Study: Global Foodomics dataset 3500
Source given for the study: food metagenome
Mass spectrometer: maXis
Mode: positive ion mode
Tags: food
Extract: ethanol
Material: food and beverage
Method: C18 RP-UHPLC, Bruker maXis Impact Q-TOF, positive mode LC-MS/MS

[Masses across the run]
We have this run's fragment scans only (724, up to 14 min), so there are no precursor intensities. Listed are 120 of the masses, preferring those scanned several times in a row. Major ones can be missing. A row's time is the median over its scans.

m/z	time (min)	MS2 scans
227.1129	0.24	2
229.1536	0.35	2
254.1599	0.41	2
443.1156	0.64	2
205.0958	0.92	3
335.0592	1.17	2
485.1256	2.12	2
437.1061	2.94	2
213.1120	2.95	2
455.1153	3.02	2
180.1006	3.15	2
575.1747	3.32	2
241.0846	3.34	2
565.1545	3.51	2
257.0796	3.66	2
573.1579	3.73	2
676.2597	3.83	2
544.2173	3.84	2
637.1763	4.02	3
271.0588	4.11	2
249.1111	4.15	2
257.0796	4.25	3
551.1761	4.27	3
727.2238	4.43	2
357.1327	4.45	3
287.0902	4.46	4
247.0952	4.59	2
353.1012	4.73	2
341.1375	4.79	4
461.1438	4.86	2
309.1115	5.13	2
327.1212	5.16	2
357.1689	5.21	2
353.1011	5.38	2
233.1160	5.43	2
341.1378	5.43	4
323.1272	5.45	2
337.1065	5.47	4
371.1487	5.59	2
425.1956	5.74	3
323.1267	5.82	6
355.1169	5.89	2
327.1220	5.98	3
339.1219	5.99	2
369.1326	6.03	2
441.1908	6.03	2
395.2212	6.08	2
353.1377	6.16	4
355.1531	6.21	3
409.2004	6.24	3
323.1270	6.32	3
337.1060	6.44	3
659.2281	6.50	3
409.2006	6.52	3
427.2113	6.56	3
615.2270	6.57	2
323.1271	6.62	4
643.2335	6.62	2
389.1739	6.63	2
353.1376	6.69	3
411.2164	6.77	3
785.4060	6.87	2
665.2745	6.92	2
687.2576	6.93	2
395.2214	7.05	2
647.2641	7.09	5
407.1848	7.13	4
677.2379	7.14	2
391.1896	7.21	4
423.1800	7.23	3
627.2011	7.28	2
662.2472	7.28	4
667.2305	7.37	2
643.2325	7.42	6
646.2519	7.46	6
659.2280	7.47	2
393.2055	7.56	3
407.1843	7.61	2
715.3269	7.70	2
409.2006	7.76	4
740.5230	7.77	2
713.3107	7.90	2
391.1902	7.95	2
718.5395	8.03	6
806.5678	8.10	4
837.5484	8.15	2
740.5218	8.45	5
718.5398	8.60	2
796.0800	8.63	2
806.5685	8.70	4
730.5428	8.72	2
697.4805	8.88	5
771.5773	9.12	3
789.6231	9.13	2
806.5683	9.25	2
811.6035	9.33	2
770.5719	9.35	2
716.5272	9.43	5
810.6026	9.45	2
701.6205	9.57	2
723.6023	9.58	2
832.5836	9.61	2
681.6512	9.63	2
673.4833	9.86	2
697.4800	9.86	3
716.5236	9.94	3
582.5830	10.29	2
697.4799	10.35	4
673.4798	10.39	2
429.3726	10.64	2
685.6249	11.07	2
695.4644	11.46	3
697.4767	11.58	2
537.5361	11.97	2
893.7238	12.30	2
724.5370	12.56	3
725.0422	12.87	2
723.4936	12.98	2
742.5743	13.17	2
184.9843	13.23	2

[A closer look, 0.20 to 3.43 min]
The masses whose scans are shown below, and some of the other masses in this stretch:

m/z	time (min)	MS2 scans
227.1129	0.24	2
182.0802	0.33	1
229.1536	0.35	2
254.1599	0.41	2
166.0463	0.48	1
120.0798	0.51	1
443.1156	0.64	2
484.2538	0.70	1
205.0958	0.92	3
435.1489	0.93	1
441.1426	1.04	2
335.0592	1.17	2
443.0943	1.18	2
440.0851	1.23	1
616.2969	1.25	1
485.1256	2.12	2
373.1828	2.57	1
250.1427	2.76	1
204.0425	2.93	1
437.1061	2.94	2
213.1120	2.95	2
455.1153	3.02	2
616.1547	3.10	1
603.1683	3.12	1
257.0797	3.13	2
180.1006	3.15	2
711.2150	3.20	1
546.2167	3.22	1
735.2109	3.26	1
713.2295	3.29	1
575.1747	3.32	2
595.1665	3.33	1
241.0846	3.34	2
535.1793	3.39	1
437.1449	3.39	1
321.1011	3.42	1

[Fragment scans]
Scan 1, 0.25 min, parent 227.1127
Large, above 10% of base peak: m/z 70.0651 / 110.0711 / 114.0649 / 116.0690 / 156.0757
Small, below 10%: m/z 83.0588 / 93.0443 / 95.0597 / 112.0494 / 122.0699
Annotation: Ion C9H15N4O3+, likely [M+H]+ of C9H14N4O3; structure open. (p = 0.93).
Peak formulas, by exact mass: 70.0651 C4H8N+ | 93.0443 C5H5N2+ | 110.0711 C5H8N3+ | 114.0649 C4H8N3O+ | 116.0690 C5H10NO2+ | 122.0699 C6H8N3+ | 156.0757 C6H10N3O2+ (C3H5NO lost)

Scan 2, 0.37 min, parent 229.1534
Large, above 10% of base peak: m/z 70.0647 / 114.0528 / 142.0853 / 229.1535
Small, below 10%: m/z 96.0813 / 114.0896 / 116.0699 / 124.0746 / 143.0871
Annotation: [M]+ of C11H21N2O3; best candidate, uncertain: Tmap, CC(C(=O)N1CCCC1C(=O)[O-])[N+](C)(C)C. (p = 0.69).
Ranked candidates: Tmap, CC(C(=O)N1CCCC1C(=O)[O-])[N+](C)(C)C as [M]+: 0.69 | C[N+](C)(C)CCC(=O)N1CCCC1C(=O)O as [M]+ (in silico): 0.03 | none of these: 0.28
Peak formulas, by exact mass: 70.0647 C4H8N+ | 96.0813 C6H10N+ | 114.0528 C5H8NO2+ | 116.0699 C5H10NO2+ | 142.0853 C7H12NO2+ (C4H9NO lost) | 229.1535 C11H21N2O3+ (precursor)

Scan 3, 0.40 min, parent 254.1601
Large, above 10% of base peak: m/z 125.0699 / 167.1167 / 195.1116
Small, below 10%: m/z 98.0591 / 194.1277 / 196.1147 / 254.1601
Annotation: Tentatively Verpacamide A, NC(N)=NCCCC1NC(=O)C2CCCN2C1=O or a related isomer (C11H19N5O2, [M+H]+). (p = 0.68). Likely class: Carboxylic acids and derivatives.
Peak formulas, by exact mass: 98.0591 C5H8NO+ | 125.0699 C6H9N2O+ | 167.1167 C9H15N2O+ (C2H5N3O lost) | 195.1116 C10H15N2O2+ (CH5N3 lost) | 254.1601 C11H20N5O2+ (precursor)

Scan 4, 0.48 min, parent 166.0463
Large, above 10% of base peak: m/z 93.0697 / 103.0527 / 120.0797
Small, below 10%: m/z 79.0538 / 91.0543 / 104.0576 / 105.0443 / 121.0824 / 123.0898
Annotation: Low-mass fragments fit 93.0697 C7H9+, 91.0543 C7H7+.

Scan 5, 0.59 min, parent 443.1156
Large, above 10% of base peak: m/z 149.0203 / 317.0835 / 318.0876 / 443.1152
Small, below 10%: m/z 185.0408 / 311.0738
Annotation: C17H24O12, [M+Na]+, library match (level 2). SMILES OC1C(COC2OCC(O)(CO)C2O)OC(Oc2c(C)occc2=O)C(O)C1O No standard was run, so an isomer is possible. (Organic oxygen compounds / Organooxygen compounds).
Peak formulas, by exact mass: 149.0203 C6H6NaO3+ | 185.0408 C6H10NaO5+ | 443.1152 C17H24NaO12+ (precursor)

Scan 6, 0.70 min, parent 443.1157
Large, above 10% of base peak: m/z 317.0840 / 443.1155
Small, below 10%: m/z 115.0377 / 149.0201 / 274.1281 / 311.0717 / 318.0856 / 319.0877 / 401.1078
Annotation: [M+Na]+ of C17H24O12; probably Cc1occc(=O)c1OC1OC(COC2OCC(O)(CO)C2O)C(O)C(O)C1O or a near isomer. (p = 0.80).
Ranked candidates for C17H24O12 [M+Na]+: Cc1occc(=O)c1OC1OC(COC2OCC(O)(CO)C2O)C(O)C(O)C1O: 0.12 | Cc1occc(=O)c1OC1OC(COC2OCC(O)C(O)C2O)C(O)C(O)C1O: 0.12 | none of these: 0.76
Peak formulas, by exact mass: 149.0201 C6H6NaO3+ | 401.1078 C17H21O11+ | 443.1155 C17H24NaO12+ (precursor)

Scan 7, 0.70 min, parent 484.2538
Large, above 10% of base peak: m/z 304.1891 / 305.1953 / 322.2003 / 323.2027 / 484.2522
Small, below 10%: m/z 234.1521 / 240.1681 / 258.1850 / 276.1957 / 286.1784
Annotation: Ion C24H38NO9+, likely [M+H]+ of C24H37NO9; structure open. (p = 0.90).
Peak formulas, by exact mass: 258.1850 C17H24NO+ | 276.1957 C17H26NO2+ | 286.1784 C18H24NO2+ | 304.1891 C18H26NO3+ | 322.2003 C18H28NO4+ | 484.2522 C24H38NO9+ (precursor)

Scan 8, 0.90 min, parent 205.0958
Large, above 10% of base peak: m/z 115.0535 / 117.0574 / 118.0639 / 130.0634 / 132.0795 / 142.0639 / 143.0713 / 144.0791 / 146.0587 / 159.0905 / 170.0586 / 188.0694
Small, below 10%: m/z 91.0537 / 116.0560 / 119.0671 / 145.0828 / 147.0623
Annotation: Level 2: Tryptophan | C11H12N2O2 | [M+H]+ | NC(Cc1c[nH]c2ccccc12)C(=O)O. (Organoheterocyclic compounds > Indoles and derivatives).
Peak formulas, by exact mass: 91.0537 C7H7+ | 115.0535 C9H7+ (C2H6N2O2 lost) | 118.0639 C8H8N+ (C3H5NO2 lost) | 130.0634 C9H8N+ indolylmethyl (quinolinium) | 132.0795 C9H10N+ (C2H3NO2 lost) | 142.0639 C10H8N+ (CH5NO2 lost) | 144.0791 C10H10N+ (CH3NO2 lost) | 146.0587 C9H8NO+ (C2H5NO lost) | 159.0905 C10H11N2+ tryptophan immonium | 170.0586 C11H8NO+ (H2O + NH3 lost) | 188.0694 C11H10NO2+ (NH3 lost)

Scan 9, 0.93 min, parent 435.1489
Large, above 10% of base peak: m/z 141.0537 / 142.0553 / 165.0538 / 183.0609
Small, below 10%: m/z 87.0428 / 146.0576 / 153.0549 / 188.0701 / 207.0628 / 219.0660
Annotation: Ion C18H27O12+, likely [M+H]+ of C18H26O12; structure open. This scan alone may not settle the call. (p = 0.88).
Ranked candidates for C18H26O12 [M+H]+: O=C(OCC1OC(OCC(O)C(O)C(O)CO)C(O)C(O)C1O)c1ccc(O)cc1: 0.10 | none of these: 0.90
Peak formulas, by exact mass: 87.0428 C4H7O2+ | 141.0537 C7H9O3+ | 165.0538 C9H9O3+ | 207.0628 C11H11O4+

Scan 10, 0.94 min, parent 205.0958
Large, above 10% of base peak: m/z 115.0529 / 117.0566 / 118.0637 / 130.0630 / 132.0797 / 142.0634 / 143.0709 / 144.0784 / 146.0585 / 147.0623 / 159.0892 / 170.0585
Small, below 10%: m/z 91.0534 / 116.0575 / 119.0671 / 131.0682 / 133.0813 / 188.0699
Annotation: Neutral formula C11H12N2O2 ([M+H]+); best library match Tryptophan, SMILES NC(Cc1c[nH]c2ccccc12)C(=O)O. Compound class: Organoheterocyclic compounds > Indoles and derivatives.
Peak formulas, by exact mass: 91.0534 C7H7+ | 115.0529 C9H7+ (C2H6N2O2 lost) | 118.0637 C8H8N+ (C3H5NO2 lost) | 130.0630 C9H8N+ indolylmethyl (quinolinium) | 132.0797 C9H10N+ (C2H3NO2 lost) | 142.0634 C10H8N+ (CH5NO2 lost) | 144.0784 C10H10N+ (CH3NO2 lost) | 146.0585 C9H8NO+ (C2H5NO lost) | 159.0892 C10H11N2+ tryptophan immonium | 170.0585 C11H8NO+ (H2O + NH3 lost) | 188.0699 C11H10NO2+ (NH3 lost)

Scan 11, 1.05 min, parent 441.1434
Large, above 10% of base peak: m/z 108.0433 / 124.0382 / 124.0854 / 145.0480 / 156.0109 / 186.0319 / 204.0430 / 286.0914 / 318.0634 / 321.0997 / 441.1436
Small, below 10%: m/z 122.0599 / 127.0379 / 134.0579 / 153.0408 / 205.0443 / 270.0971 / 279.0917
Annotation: Likely Cc1cc(C)nc(NS(=O)(=O)c2ccc(NC3OC(CO)C(O)C(O)C3O)cc2)n1 (C18H24N4O7S, [M+H]+). (p = 0.75). Likely class: Benzene and substituted derivatives.
Ranked candidates for C18H24N4O7S [M+H]+: Cc1cc(C)nc(NS(=O)(=O)c2ccc(NC3OC(CO)C(O)C(O)C3O)cc2)n1: 0.75 | none of these: 0.25
Peak formulas, by exact mass: 108.0433 C6H6NO+ | 122.0599 C7H8NO+ | 124.0382 C6H6NO2+ | 124.0854 C6H10N3+ | 127.0379 C6H7O3+ | 145.0480 C6H9O4+ | 156.0109 C6H6NO2S+ | 318.0634 C12H16NO7S+ | 441.1436 C18H25N4O7S+ (precursor)

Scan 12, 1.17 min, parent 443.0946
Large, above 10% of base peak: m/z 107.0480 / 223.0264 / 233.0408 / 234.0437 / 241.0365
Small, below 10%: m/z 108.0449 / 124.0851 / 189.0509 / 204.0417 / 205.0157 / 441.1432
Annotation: Best ion formula, uncertain: C20H20NaO10+. (p = 0.70).
Peak formulas, by exact mass: 107.0480 C7H7O+ | 189.0509 C9H10NaO3+

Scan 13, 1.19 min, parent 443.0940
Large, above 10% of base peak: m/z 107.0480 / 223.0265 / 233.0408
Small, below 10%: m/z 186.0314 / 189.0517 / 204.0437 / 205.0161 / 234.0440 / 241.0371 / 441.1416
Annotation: Best ion formula, uncertain: C20H20NaO10+. (p = 0.70).
Peak formulas, by exact mass: 107.0480 C7H7O+

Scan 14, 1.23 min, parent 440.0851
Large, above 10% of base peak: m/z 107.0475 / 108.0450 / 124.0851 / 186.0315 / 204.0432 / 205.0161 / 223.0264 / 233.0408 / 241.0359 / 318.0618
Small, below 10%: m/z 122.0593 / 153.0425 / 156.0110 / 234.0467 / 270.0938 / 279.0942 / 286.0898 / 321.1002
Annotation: No confident match or formula.

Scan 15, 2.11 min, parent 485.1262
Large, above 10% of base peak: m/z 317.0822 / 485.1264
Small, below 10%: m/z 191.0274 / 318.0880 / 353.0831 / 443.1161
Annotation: Ion C19H26NaO13+, likely [M+Na]+ of C19H26O13; structure open. (p = 0.78).
Ranked candidates for C19H26O13 [M+Na]+: COc1cc(C(=O)OC2OC(COC3OCC(O)(CO)C3O)C(O)C(O)C2O)ccc1O: 0.35 | COc1cc(C(=O)OC2OC(CO)C(O)C(O)C2OC2OCC(O)(CO)C2O)ccc1O: 0.13 | Saccharumoside C, COC(=O)c1cc(OC2OC(COC3OCC(O)(CO)C3O)C(O)C(O)C2O)ccc1O: 0.05 | none of these: 0.47

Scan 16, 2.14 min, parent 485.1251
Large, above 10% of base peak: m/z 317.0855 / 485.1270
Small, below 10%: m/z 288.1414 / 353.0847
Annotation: Ion C19H26NaO13+, likely [M+Na]+ of C19H26O13; structure open. This scan alone may not settle the call. (p = 0.72).
Ranked candidates for C19H26O13 [M+Na]+: COc1cc(C(=O)OC2OC(COC3OCC(O)(CO)C3O)C(O)C(O)C2O)ccc1O: 0.31 | COc1cc(C(=O)OC2OC(CO)C(O)C(O)C2OC2OCC(O)(CO)C2O)ccc1O: 0.12 | Saccharumoside C, COC(=O)c1cc(OC2OC(COC3OCC(O)(CO)C3O)C(O)C(O)C2O)ccc1O: 0.05 | none of these: 0.52
Peak formulas, by exact mass: 317.0855 C13H17O9+ | 353.0847 C16H17O9+ | 485.1270 C19H26NaO13+ (precursor)

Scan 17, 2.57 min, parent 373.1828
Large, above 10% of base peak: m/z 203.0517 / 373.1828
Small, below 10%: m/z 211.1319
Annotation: Ion C16H30NaO8+, likely [M+Na]+ of C16H30O8; structure open. (p = 0.80).
Ranked candidates for C16H30O8 [M+Na]+: C=CC(C)(CCC(O)C(C)(C)O)OC1OC(CO)C(O)C(O)C1O: 0.08 | p-Menthane-1,7,8-triol 8-glucoside, CC(C)(OC1OC(CO)C(O)C(O)C1O)C1CCC(O)(CO)CC1: 0.05 | C=CC(C)(O)CCC(O)C(C)(C)OC1OC(CO)C(O)C(O)C1O: 0.04 | p-Menthane-1,2,8-triol 8-glucoside, CC1(O)CCC(C(C)(C)OC2OC(CO)C(O)C(O)C2O)CC1O: 0.03 | none of these: 0.80
Peak formulas, by exact mass: 211.1319 C12H19O3+ | 373.1828 C16H30NaO8+ (precursor)

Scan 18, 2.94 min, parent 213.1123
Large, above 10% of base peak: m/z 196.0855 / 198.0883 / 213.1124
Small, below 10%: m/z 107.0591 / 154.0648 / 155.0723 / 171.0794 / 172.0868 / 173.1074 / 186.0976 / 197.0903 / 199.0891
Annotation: Best ion formula, uncertain: C12H13N4+. This scan alone may not settle the call. (p = 0.90).
Peak formulas, by exact mass: 107.0591 C6H7N2+ | 154.0648 C11H8N+ (CH5N3 lost) | 172.0868 C10H10N3+ (C2H3N lost) | 173.1074 C11H13N2+ (CN2 lost) | 196.0855 C12H10N3+ (NH3 lost) | 213.1124 C12H13N4+ (precursor)

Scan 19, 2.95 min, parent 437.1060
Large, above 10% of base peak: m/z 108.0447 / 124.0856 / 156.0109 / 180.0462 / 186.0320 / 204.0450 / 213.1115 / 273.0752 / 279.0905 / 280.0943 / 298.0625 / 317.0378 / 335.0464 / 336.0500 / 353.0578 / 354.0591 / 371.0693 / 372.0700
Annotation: Best ion formula, uncertain: C18H22NaO11+. Another ion of the same compound would help confirm this.

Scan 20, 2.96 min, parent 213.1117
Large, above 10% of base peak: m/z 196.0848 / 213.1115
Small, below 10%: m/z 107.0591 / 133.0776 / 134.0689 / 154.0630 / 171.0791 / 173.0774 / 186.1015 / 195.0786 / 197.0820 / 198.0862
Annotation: Ion C12H13N4+, likely [M+H]+ of C12H12N4; structure open. This scan alone may not settle the call. (p = 0.86).
Ranked candidates for C12H12N4 [M+H]+: CN1c2ccccc2CNc2cncnc21: 0.31 | none of these: 0.69
Peak formulas, by exact mass: 107.0591 C6H7N2+ | 134.0689 C7H8N3+ (C5H5N lost) | 154.0630 C11H8N+ (CH5N3 lost) | 186.1015 C11H12N3+ (HCN lost) | 196.0848 C12H10N3+ (NH3 lost) | 197.0820 C11H9N4+ (CH4 lost) | 213.1115 C12H13N4+ (precursor)

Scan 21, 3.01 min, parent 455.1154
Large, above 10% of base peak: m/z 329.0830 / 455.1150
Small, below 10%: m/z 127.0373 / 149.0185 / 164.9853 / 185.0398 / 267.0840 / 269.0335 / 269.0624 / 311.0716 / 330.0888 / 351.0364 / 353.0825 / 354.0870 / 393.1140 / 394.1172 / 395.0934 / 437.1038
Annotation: Neutral formula C18H24O12 ([M+Na]+); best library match Licoagroside B, SMILES Cc1occc(=O)c1OC1OC(COC(=O)CC(C)(O)CC(=O)O)C(O)C(O)C1O. No standard was run, so an isomer is possible. Class: Lipids and lipid-like molecules > Saccharolipids.
Peak formulas, by exact mass: 127.0373 C6H7O3+ | 149.0185 C6H6NaO3+ | 185.0398 C6H10NaO5+ | 393.1140 C17H22NaO9+ (CH2O3 lost) | 455.1150 C18H24NaO12+ (precursor)

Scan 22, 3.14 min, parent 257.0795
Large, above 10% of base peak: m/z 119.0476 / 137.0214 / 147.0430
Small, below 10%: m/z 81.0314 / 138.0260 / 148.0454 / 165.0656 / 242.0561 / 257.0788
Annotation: [M+H]+, C15H12O4, O=C(C=Cc1ccc(O)cc1)c1ccc(O)cc1O, isoliquiritigenin [level 2] Ambiguous: Liquiritigenin (O=C1CC(c2ccc(O)cc2)Oc2cc(O)ccc21) fits too. Belongs to Phenylpropanoids and polyketides / Linear 1,3-diarylpropanoids.
Peak formulas, by exact mass: 81.0314 C5H5O+ | 119.0476 C8H7O+ | 137.0214 C7H5O3+ | 147.0430 C9H7O2+ | 257.0788 C15H13O4+ (precursor)

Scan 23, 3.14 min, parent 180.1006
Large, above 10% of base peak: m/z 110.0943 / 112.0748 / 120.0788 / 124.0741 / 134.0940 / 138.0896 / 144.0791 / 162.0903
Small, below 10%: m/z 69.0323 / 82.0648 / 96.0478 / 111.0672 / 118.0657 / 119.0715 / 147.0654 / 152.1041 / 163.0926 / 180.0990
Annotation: Ion C10H14NO2+, likely [M+H]+ of C10H13NO2; structure open. (p = 0.95).
Peak formulas, by exact mass: 69.0323 C4H5O+ | 82.0648 C5H8N+ (C5H6O2 lost) | 110.0943 C7H12N+ (C3H2O2 lost) | 112.0748 C6H10NO+ (C4H4O lost) | 120.0788 C8H10N+ (C2H4O2 lost) | 124.0741 C7H10NO+ (C3H4O lost) | 134.0940 C9H12N+ (CH2O2 lost) | 138.0896 C8H12NO+ (C2H2O lost) | 144.0791 C10H10N+ (2 H2O lost) | 162.0903 C10H12NO+ (H2O lost) | 180.0990 C10H14NO2+ (precursor)

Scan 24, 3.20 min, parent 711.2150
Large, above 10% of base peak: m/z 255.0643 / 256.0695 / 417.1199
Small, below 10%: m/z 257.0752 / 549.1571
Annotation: Best ion formula, uncertain: C32H39O18+. (p = 0.80).
Peak formulas, by exact mass: 255.0643 C15H11O4+ | 417.1199 C14H25O14+ | 549.1571 C26H29O13+

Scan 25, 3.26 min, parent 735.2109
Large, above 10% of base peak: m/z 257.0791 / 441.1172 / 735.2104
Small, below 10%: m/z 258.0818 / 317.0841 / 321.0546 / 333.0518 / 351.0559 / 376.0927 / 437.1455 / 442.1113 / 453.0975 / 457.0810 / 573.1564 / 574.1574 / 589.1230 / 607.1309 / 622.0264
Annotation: Tentatively Glucoquiritin apioside, O=C1CC(c2ccc(OC3OC(CO)C(O)C(O)C3OC3OCC(O)(CO)C3O)cc2)Oc2cc(OC3OC(CO)C(O)C(O)C3O)ccc21 or a related isomer (C32H40O18, [M+Na]+). (p = 0.58).
Ranked candidates for C32H40O18 [M+Na]+: Glucoquiritin apioside, O=C1CC(c2ccc(OC3OC(CO)C(O)C(O)C3OC3OCC(O)(CO)C3O)cc2)Oc2cc(OC3OC(CO)C(O)C(O)C3O)ccc21: 0.23 | none of these: 0.77
Peak formulas, by exact mass: 257.0791 C15H13O4+ | 351.0559 C12H15O12+ | 437.1455 C14H29O15+ | 457.0810 C15H21O16+ | 735.2104 C32H40NaO18+ (precursor)

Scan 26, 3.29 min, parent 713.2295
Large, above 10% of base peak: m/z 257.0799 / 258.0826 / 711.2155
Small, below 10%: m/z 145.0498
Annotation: Elutes with scan 25, and together they fit one molecule, C32H40O18, as [M+Na]+ there and [M+H]+ here. The ion is then C32H41O18+.
Peak formulas, by exact mass: 257.0799 C15H13O4+

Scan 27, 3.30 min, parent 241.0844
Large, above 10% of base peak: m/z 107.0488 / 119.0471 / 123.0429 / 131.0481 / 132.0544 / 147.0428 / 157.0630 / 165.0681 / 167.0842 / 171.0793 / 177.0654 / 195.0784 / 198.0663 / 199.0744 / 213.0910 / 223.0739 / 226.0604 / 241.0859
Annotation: Composition C15H13O3+; not identified further. (p = 1.00).
Peak formulas, by exact mass: 107.0488 C7H7O+ | 119.0471 C8H7O+ | 123.0429 C7H7O2+ | 131.0481 C9H7O+ | 147.0428 C9H7O2+ (C6H6O lost) | 157.0630 C11H9O+ (C4H4O2 lost) | 165.0681 C13H9+ (C2H4O3 lost) | 167.0842 C13H11+ (C2H2O3 lost) | 171.0793 C12H11O+ (C3H2O2 lost) | 195.0784 C14H11O+ (CH2O2 lost) | 199.0744 C13H11O2+ (C2H2O lost) | 213.0910 C14H13O2+ (CO lost) | 223.0739 C15H11O2+ (H2O lost) | 241.0859 C15H13O3+ (precursor)

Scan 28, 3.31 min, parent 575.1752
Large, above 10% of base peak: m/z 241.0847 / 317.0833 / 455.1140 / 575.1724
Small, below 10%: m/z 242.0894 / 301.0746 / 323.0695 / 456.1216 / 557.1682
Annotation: Ion C26H32NaO13+, likely [M+Na]+ of C26H32O13; structure open. This scan alone may not settle the call. (p = 0.73).
Peak formulas, by exact mass: 241.0847 C15H13O3+ | 301.0746 C9H17O11+ | 323.0695 C13H16NaO8+ | 575.1724 C26H32NaO13+ (precursor)

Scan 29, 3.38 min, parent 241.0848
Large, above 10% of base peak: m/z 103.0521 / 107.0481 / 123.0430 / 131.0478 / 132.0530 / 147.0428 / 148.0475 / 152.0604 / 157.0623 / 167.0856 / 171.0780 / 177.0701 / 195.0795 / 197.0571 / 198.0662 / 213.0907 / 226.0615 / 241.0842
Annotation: Composition C15H13O3+; not identified further. (p = 1.00).
Peak formulas, by exact mass: 103.0521 C8H7+ | 107.0481 C7H7O+ | 123.0430 C7H7O2+ | 131.0478 C9H7O+ | 147.0428 C9H7O2+ (C6H6O lost) | 157.0623 C11H9O+ (C4H4O2 lost) | 167.0856 C13H11+ (C2H2O3 lost) | 171.0780 C12H11O+ (C3H2O2 lost) | 195.0795 C14H11O+ (CH2O2 lost) | 197.0571 C13H9O2+ (C2H4O lost) | 213.0907 C14H13O2+ (CO lost) | 241.0842 C15H13O3+ (precursor)

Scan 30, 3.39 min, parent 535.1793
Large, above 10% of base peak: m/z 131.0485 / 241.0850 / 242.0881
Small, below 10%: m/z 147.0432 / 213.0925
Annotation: Best ion formula, uncertain: C26H31O12+. (p = 0.89).
Peak formulas, by exact mass: 131.0485 C9H7O+ | 147.0432 C9H7O2+ | 241.0850 C15H13O3+

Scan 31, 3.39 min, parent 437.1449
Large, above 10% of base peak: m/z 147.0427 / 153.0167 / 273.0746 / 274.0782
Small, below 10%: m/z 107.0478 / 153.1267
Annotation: Best ion formula, uncertain: C21H25O10+. (p = 0.75).
Peak formulas, by exact mass: 107.0478 C7H7O+ | 147.0427 C9H7O2+ | 153.0167 C7H5O4+ | 273.0746 C15H13O5+

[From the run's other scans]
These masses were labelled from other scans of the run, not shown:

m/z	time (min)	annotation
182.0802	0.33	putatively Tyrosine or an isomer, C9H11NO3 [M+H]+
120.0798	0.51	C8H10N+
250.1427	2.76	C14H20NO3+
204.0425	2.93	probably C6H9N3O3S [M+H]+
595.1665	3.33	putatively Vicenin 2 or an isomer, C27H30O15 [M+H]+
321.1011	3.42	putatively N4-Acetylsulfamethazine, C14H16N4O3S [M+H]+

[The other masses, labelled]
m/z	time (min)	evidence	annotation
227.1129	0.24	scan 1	probably C9H14N4O3 [M+H]+
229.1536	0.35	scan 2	tentatively Tmap, C11H21N2O3 [M]+
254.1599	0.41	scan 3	tentatively Verpacamide A or an isomer, C11H19N5O2 [M+H]+
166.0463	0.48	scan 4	not assigned
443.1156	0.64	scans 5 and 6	putatively Cc1occc(=O)c1OC1OC(COC2OCC(O)(CO)C2O)C(O)C(O)C1O or an isomer, C17H24O12 [M+Na]+
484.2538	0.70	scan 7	probably C24H37NO9 [M+H]+
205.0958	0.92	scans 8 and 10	putatively Tryptophan, C11H12N2O2 [M+H]+
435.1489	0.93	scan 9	probably C18H26O12 [M+H]+
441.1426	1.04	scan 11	likely Cc1cc(C)nc(NS(=O)(=O)c2ccc(NC3OC(CO)C(O)C(O)C3O)cc2)n1, C18H24N4O7S [M+H]+
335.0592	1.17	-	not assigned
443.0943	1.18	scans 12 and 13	tentatively C20H20NaO10+
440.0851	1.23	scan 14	not assigned
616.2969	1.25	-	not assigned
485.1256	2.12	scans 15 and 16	probably C19H26O13 [M+Na]+
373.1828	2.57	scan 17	probably C16H30O8 [M+Na]+
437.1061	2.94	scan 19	tentatively C18H22NaO11+
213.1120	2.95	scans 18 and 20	probably C12H12N4 [M+H]+
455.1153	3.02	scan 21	putatively Licoagroside B or an isomer, C18H24O12 [M+Na]+
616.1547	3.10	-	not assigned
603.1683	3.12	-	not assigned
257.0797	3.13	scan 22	putatively isoliquiritigenin or an isomer, C15H12O4 [M+H]+
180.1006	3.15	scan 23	probably C10H13NO2 [M+H]+
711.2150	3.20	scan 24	tentatively C32H39O18+
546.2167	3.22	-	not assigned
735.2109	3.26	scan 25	tentatively Glucoquiritin apioside or an isomer, C32H40O18 [M+Na]+
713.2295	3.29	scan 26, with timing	probably [M+H]+ of the molecule that gives 735.2109 (tentatively Glucoquiritin apioside or an isomer)
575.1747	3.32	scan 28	probably C26H32O13 [M+Na]+
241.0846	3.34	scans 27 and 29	C15H13O3+
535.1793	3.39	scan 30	tentatively C26H31O12+
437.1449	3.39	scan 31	tentatively C21H25O10+

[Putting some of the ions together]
- At 3.26 min, 2 masses probably come from one molecule, tentatively Glucoquiritin apioside or an isomer (C32H40O18): 735.2109 [M+Na]+ and 713.2295 [M+H]+.